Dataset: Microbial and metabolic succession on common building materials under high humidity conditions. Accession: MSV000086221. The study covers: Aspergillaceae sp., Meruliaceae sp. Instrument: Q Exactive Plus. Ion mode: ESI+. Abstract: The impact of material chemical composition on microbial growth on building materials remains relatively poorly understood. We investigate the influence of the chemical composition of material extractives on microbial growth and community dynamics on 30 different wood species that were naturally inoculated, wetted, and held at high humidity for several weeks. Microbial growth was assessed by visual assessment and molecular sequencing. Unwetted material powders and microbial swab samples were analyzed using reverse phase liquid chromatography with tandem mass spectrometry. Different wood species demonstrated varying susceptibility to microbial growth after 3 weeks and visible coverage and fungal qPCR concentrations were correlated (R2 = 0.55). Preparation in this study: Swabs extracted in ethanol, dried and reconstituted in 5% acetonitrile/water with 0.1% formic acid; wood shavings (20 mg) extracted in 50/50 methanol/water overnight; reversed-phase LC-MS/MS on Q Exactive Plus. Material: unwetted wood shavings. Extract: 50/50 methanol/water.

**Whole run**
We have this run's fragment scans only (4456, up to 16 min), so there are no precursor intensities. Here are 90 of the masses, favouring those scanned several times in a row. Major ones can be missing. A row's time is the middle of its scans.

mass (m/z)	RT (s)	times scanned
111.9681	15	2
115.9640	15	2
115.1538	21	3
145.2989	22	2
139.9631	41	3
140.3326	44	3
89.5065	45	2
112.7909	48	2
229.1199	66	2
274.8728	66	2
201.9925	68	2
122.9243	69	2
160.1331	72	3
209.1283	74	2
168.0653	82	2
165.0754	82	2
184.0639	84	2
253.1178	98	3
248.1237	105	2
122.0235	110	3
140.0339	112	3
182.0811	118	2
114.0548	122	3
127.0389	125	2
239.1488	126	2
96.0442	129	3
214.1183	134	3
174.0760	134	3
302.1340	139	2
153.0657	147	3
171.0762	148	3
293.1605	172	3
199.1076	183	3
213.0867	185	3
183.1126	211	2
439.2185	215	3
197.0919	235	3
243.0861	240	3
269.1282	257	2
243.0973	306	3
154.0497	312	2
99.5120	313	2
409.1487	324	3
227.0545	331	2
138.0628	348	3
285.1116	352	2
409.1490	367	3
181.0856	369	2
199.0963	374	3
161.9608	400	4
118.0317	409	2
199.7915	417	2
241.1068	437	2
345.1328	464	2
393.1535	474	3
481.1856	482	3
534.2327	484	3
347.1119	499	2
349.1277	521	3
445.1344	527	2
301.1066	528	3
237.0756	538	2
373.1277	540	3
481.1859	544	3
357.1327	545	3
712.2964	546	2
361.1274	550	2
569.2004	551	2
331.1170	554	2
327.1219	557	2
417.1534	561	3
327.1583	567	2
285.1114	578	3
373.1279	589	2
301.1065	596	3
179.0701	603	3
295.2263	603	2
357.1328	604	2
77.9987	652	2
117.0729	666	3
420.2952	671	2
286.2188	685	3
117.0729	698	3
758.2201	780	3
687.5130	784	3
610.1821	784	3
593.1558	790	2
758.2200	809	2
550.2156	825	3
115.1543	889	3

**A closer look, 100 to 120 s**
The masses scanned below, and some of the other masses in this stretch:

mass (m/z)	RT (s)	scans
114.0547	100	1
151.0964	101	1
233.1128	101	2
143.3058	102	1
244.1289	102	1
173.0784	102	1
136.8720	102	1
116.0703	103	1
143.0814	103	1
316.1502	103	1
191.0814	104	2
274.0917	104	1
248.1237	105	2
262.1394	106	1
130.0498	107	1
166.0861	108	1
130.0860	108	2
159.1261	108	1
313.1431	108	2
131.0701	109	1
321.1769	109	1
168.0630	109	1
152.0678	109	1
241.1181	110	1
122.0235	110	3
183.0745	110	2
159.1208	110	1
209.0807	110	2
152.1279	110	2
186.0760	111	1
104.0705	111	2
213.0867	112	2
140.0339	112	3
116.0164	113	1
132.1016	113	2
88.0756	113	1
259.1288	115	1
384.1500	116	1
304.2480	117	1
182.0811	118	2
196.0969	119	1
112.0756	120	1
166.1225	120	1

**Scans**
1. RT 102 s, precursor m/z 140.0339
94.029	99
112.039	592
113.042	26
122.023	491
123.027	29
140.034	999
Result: Ion formula C6H6NO3+; adduct and structure open.
Peaks: 94.029 C5H4NO+ (CH2O2 lost) | 112.039 C5H6NO2+ (CO lost) | 122.023 C6H4NO2+ (H2O lost) | 140.034 C6H6NO3+ (precursor)

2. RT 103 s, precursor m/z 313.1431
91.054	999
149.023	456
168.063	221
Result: Benzyl butyl phthalate, CCCCOC(=O)c1ccccc1C(=O)OCc1ccccc1 or a close isomer (C19H20O4, [M+H]+). Likely class: Benzene and substituted derivatives.
Peaks: 91.054 C7H7+ | 149.023 C8H5O3+ (C11H16O lost)
Structure candidates for C19H20O4 [M+H]+, most likely first: Benzyl butyl phthalate, CCCCOC(=O)c1ccccc1C(=O)OCc1ccccc1 0.47 | something else 0.53

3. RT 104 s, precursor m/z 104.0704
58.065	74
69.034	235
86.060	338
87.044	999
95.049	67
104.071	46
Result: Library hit: gamma-Aminobutyric acid; C4H9NO2; [M+H]+; NCCCC(=O)O. The spectrum does not separate it from 3-aminoisobutanoic acid (CC(CN)C(=O)O). Belongs to Organic acids and derivatives > Carboxylic acids and derivatives.
Peaks: 69.034 C4H5O+ (H2O + NH3 lost) | 86.060 C4H8NO+ (H2O lost) | 87.044 C4H7O2+ (NH3 lost) | 104.071 C4H10NO2+ (precursor)

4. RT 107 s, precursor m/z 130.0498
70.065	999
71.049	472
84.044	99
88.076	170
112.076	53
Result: Ion formula C5H8NO3+; adduct and structure open. Likely class: Carboxylic acids and derivatives.
Peaks: 71.049 C4H7O+ (CHNO2 lost) | 84.044 C4H6NO+ (CH2O2 lost)
Structure candidates, most likely first: Pyroglutamic acid, O=C1CCC(C(=O)O)N1 as [M+H]+ 0.36 | glutamic acid, NC(CCC(=O)O)C(=O)O as [M+H-H2O]+ 0.09 | 4-Oxoproline, O=C1CNC(C(=O)O)C1 as [M+H]+ 0.04 | something else 0.51

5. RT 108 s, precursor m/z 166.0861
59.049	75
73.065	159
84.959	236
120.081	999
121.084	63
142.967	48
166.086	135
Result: Ion formula C9H12NO2+; adduct and structure open.
Peaks: 59.049 C3H7O+ (C6H5NO lost) | 73.065 C4H9O+ (C5H3NO lost) | 120.081 C8H10N+ (CH2O2 lost) | 166.086 C9H12NO2+ (precursor)

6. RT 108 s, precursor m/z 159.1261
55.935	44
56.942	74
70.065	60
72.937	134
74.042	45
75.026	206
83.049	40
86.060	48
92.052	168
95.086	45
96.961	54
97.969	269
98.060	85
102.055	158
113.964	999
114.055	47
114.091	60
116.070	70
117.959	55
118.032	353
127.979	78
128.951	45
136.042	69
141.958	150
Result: Low-mass fragments fit 116.070 C5H10NO2+, 102.055 C4H8NO2+. Formula: undetermined. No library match.

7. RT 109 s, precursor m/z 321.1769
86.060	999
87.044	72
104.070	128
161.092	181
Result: Low-mass fragments fit 104.070 C4H10NO2+, 87.044 C4H7O2+, 86.060 C4H8NO+. Formula candidates: C12H25N4O6+ 0.45. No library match.

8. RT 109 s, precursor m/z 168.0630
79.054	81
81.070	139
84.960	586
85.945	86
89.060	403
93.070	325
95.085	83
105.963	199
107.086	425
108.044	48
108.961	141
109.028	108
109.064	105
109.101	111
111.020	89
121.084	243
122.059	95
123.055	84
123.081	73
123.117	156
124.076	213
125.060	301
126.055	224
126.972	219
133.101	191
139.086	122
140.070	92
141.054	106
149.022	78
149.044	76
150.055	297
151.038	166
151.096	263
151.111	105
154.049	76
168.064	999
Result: Ion formula C6H11NNaO3+; adduct and structure open. This ion alone may not settle the call. Much of the strong signal is not assigned to this ion.

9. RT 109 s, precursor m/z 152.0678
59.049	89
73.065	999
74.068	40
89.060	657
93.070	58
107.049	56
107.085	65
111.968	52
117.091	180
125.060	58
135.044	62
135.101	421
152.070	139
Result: Ion formula probably C6H11NNaO2+.
Peaks: 59.049 C3H7O+ (C3H4NNaO lost) | 73.065 C4H9O+ (C2H2NNaO lost) | 89.060 C4H9O2+ (C2H2NNa lost)

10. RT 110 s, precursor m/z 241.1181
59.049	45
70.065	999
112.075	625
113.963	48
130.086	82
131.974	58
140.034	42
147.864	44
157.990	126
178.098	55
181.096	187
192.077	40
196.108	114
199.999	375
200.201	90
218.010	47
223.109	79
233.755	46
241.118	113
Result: Ion formula probably C11H17N2O4+.
Peaks: 59.049 C3H7O+ (C8H10N2O3 lost) | 70.065 C4H8N+ (C7H9NO4 lost) | 112.075 C6H10NO+ (C5H7NO3 lost) | 130.086 C6H12NO2+ (C5H5NO2 lost) | 140.034 C6H6NO3+ (C5H11NO lost) | 181.096 C9H13N2O2+ (C2H4O2 lost) | 223.109 C11H15N2O3+ (H2O lost) | 241.118 C11H17N2O4+ (precursor)

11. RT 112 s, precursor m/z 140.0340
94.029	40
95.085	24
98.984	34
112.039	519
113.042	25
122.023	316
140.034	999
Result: C6H6NO3+; most likely C6H5NO3 as [M+H]+. No structure assigned.
Peaks: 94.029 C5H4NO+ (CH2O2 lost) | 112.039 C5H6NO2+ (CO lost) | 122.023 C6H4NO2+ (H2O lost) | 140.034 C6H6NO3+ (precursor)
Structure candidates for C6H5NO3 [M+H]+, most likely first: 5-Hydroxypicolinic acid, O=C(O)c1ccc(O)cn1 0.16 | 2-oxo-3H-pyridine-6-carboxylic acid, O=C1CC=CC(C(=O)O)=N1 0.03 | something else 0.81

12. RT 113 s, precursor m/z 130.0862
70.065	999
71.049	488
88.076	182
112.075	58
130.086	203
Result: Ion formula C6H12NO2+; adduct and structure open.
Peaks: 70.065 C4H8N+ (C2H4O2 lost) | 71.049 C4H7O+ (C2H5NO lost) | 88.076 C4H10NO+ (C2H2O lost) | 112.075 C6H10NO+ (H2O lost) | 130.086 C6H12NO2+ (precursor)

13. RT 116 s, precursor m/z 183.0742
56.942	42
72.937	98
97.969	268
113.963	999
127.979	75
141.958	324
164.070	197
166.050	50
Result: Likely inorganic or metal-containing ion.

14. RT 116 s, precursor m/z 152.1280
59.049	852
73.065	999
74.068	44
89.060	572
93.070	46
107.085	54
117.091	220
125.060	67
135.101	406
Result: C6H18NO3+; most likely C6H14O3 as [M+NH4]+. No structure assigned. Likely class: Organooxygen compounds.
Peaks: 59.049 C3H7O+ | 73.065 C4H9O+ | 89.060 C4H9O2+ | 117.091 C6H13O2+ (H2O + NH3 lost) | 135.101 C6H15O3+ (NH3 lost)

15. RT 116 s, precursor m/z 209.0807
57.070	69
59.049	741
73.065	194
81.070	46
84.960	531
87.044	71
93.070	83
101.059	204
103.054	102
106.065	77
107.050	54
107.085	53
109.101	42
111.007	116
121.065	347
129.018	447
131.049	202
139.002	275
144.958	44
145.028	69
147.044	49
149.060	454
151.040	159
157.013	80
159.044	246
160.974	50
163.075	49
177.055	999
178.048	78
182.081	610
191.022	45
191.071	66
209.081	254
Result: Ion formula C11H13O4+; adduct and structure open.
Peaks: 57.070 C4H9+ (C7H4O4 lost) | 59.049 C3H7O+ (C8H6O3 lost) | 73.065 C4H9O+ (C7H4O3 lost) | 81.070 C6H9+ (C5H4O4 lost) | 87.044 C4H7O2+ (C7H6O2 lost) | 93.070 C7H9+ (C4H4O4 lost) | 101.059 C5H9O2+ (C6H4O2 lost) | 103.054 C8H7+ (C3H6O4 lost) | 107.050 C7H7O+ (C4H6O3 lost) | 107.085 C8H11+ (C3H2O4 lost) | 109.101 C8H13+ (C3O4 lost) | 111.007 C5H3O3+ (C6H10O lost) | 121.065 C8H9O+ (C3H4O3 lost) | 129.018 C5H5O4+ (C6H8 lost) | 131.049 C9H7O+ (C2H6O3 lost) | 145.028 C9H5O2+ | 147.044 C9H7O2+ (C2H6O2 lost) | 149.060 C9H9O2+ (C2H4O2 lost) | 151.040 C8H7O3+ (C3H6O lost) | 159.044 C10H7O2+ | 163.075 C10H11O2+ (CH2O2 lost) | 177.055 C10H9O3+ (CH4O lost) | 191.071 C11H11O3+ (H2O lost) | 209.081 C11H13O4+ (precursor)

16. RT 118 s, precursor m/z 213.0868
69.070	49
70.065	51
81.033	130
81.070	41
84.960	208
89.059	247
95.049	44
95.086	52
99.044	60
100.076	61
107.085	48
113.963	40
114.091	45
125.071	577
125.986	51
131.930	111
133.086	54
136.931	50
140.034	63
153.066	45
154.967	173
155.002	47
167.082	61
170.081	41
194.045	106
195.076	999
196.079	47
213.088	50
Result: C9H13N2O4+; most likely C9H12N2O4 as [M+H]+. No structure assigned.
Peaks: 69.070 C5H9+ (C4H4N2O4 lost) | 70.065 C4H8N+ (C5H5NO4 lost) | 81.033 C5H5O+ (C4H8N2O3 lost) | 81.070 C6H9+ (C3H4N2O4 lost) | 89.059 C4H9O2+ (C5H4N2O2 lost) | 95.049 C6H7O+ (C3H6N2O3 lost) | 95.086 C7H11+ (C2H2N2O4 lost) | 99.044 C5H7O2+ (C4H6N2O2 lost) | 100.076 C5H10NO+ (C4H3NO3 lost) | 107.085 C8H11+ (CH2N2O4 lost) | 114.091 C6H12NO+ (C3HNO3 lost) | 125.071 C6H9N2O+ (C3H4O3 lost) | 140.034 C6H6NO3+ (C3H7NO lost) | 153.066 C7H9N2O2+ (C2H4O2 lost) | 167.082 C8H11N2O2+ (CH2O2 lost) | 170.081 C8H12NO3+ (HNCO lost) | 195.076 C9H11N2O3+ (H2O lost) | 213.088 C9H13N2O4+ (precursor)
Structure candidates for C9H12N2O4 [M+H]+, most likely first: O=C(O)CC1NC(=O)C2CCCN2C1=O 0.10 | something else 0.90

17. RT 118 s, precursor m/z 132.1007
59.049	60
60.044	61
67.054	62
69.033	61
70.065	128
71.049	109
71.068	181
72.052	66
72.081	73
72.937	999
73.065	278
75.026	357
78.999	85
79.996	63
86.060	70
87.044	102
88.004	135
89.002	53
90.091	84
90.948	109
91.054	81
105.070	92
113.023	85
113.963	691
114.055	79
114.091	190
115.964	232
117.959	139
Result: Neutral losses: H2O to 114.091, C2H7N to 87.044. Low-mass fragments fit 90.091 C4H12NO+, 87.044 C4H7O2+, 86.060 C4H8NO+, 72.081 C4H10N+, 70.065 C4H8N+, 60.044 C2H6NO+, 59.049 C3H7O+. Formula: undetermined. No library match.

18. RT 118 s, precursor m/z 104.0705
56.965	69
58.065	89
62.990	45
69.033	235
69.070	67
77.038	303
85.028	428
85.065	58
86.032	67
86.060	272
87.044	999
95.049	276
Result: Ion formula C4H10NO2+; adduct and structure open. This ion alone may not settle the call.
Peaks: 58.065 C3H8N+ (CH2O2 lost) | 69.033 C4H5O+ (H2O + NH3 lost) | 86.060 C4H8NO+ (H2O lost) | 87.044 C4H7O2+ (NH3 lost)

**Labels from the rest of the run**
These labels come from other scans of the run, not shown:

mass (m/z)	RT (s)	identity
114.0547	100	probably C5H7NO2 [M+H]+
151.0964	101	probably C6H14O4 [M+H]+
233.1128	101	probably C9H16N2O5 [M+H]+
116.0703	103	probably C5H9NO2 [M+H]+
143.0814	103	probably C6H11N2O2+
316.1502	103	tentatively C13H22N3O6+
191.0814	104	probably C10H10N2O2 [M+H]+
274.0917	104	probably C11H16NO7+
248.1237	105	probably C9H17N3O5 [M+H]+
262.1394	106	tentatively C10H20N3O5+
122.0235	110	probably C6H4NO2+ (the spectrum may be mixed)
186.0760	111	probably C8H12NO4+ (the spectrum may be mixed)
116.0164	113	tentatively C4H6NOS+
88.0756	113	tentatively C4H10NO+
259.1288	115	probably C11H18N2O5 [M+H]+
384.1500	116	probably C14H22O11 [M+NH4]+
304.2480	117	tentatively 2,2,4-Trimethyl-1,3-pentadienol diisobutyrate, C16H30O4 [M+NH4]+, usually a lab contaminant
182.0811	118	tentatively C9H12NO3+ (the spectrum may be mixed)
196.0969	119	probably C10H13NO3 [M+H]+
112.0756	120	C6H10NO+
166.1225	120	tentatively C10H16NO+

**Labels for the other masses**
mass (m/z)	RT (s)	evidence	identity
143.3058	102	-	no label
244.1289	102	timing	probably [2M+NH4]+ of the molecule that gives 114.0547 (C5H7NO2)
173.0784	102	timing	probably [M+Na]+ of the molecule that gives 151.0964 (C6H14O4)
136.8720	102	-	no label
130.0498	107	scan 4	C5H8NO3+
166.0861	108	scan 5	C9H12NO2+
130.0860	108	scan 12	C6H12NO2+
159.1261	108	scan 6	no label
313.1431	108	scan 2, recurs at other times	Benzyl butyl phthalate or an isomer, C19H20O4 [M+H]+, usually a lab contaminant (perhaps background, or a peak's tail)
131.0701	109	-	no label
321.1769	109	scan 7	no label
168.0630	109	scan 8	probably C6H11NNaO3+ (the spectrum may be mixed)
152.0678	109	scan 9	tentatively C6H11NNaO2+
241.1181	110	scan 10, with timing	probably [M+H-H2O]+ of the molecule that gives 259.1288 (C11H18N2O5)
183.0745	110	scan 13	probably an inorganic or metal-containing ion
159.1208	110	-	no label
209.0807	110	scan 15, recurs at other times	C11H13O4+ (perhaps background, or a peak's tail)
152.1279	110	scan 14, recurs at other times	probably C6H14O3 [M+NH4]+ (perhaps background, or a peak's tail)
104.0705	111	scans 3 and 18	putatively gamma-Aminobutyric acid or an isomer, C4H9NO2 [M+H]+
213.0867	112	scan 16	probably C9H12N2O4 [M+H]+
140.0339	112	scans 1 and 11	probably C6H5NO3 [M+H]+
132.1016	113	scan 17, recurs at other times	no label (perhaps background, or a peak's tail)

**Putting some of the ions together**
- At 100 s, 2 masses probably come from one molecule, C5H7NO2: 114.0547 [M+H]+ and 244.1289 [2M+NH4]+.
- At 101 s, 2 masses probably come from one molecule, C6H14O4: 151.0964 [M+H]+ and 173.0784 [M+Na]+.
- At 115 s, 2 masses probably come from one molecule, C11H18N2O5: 259.1288 [M+H]+ and 241.1181 [M+H-H2O]+.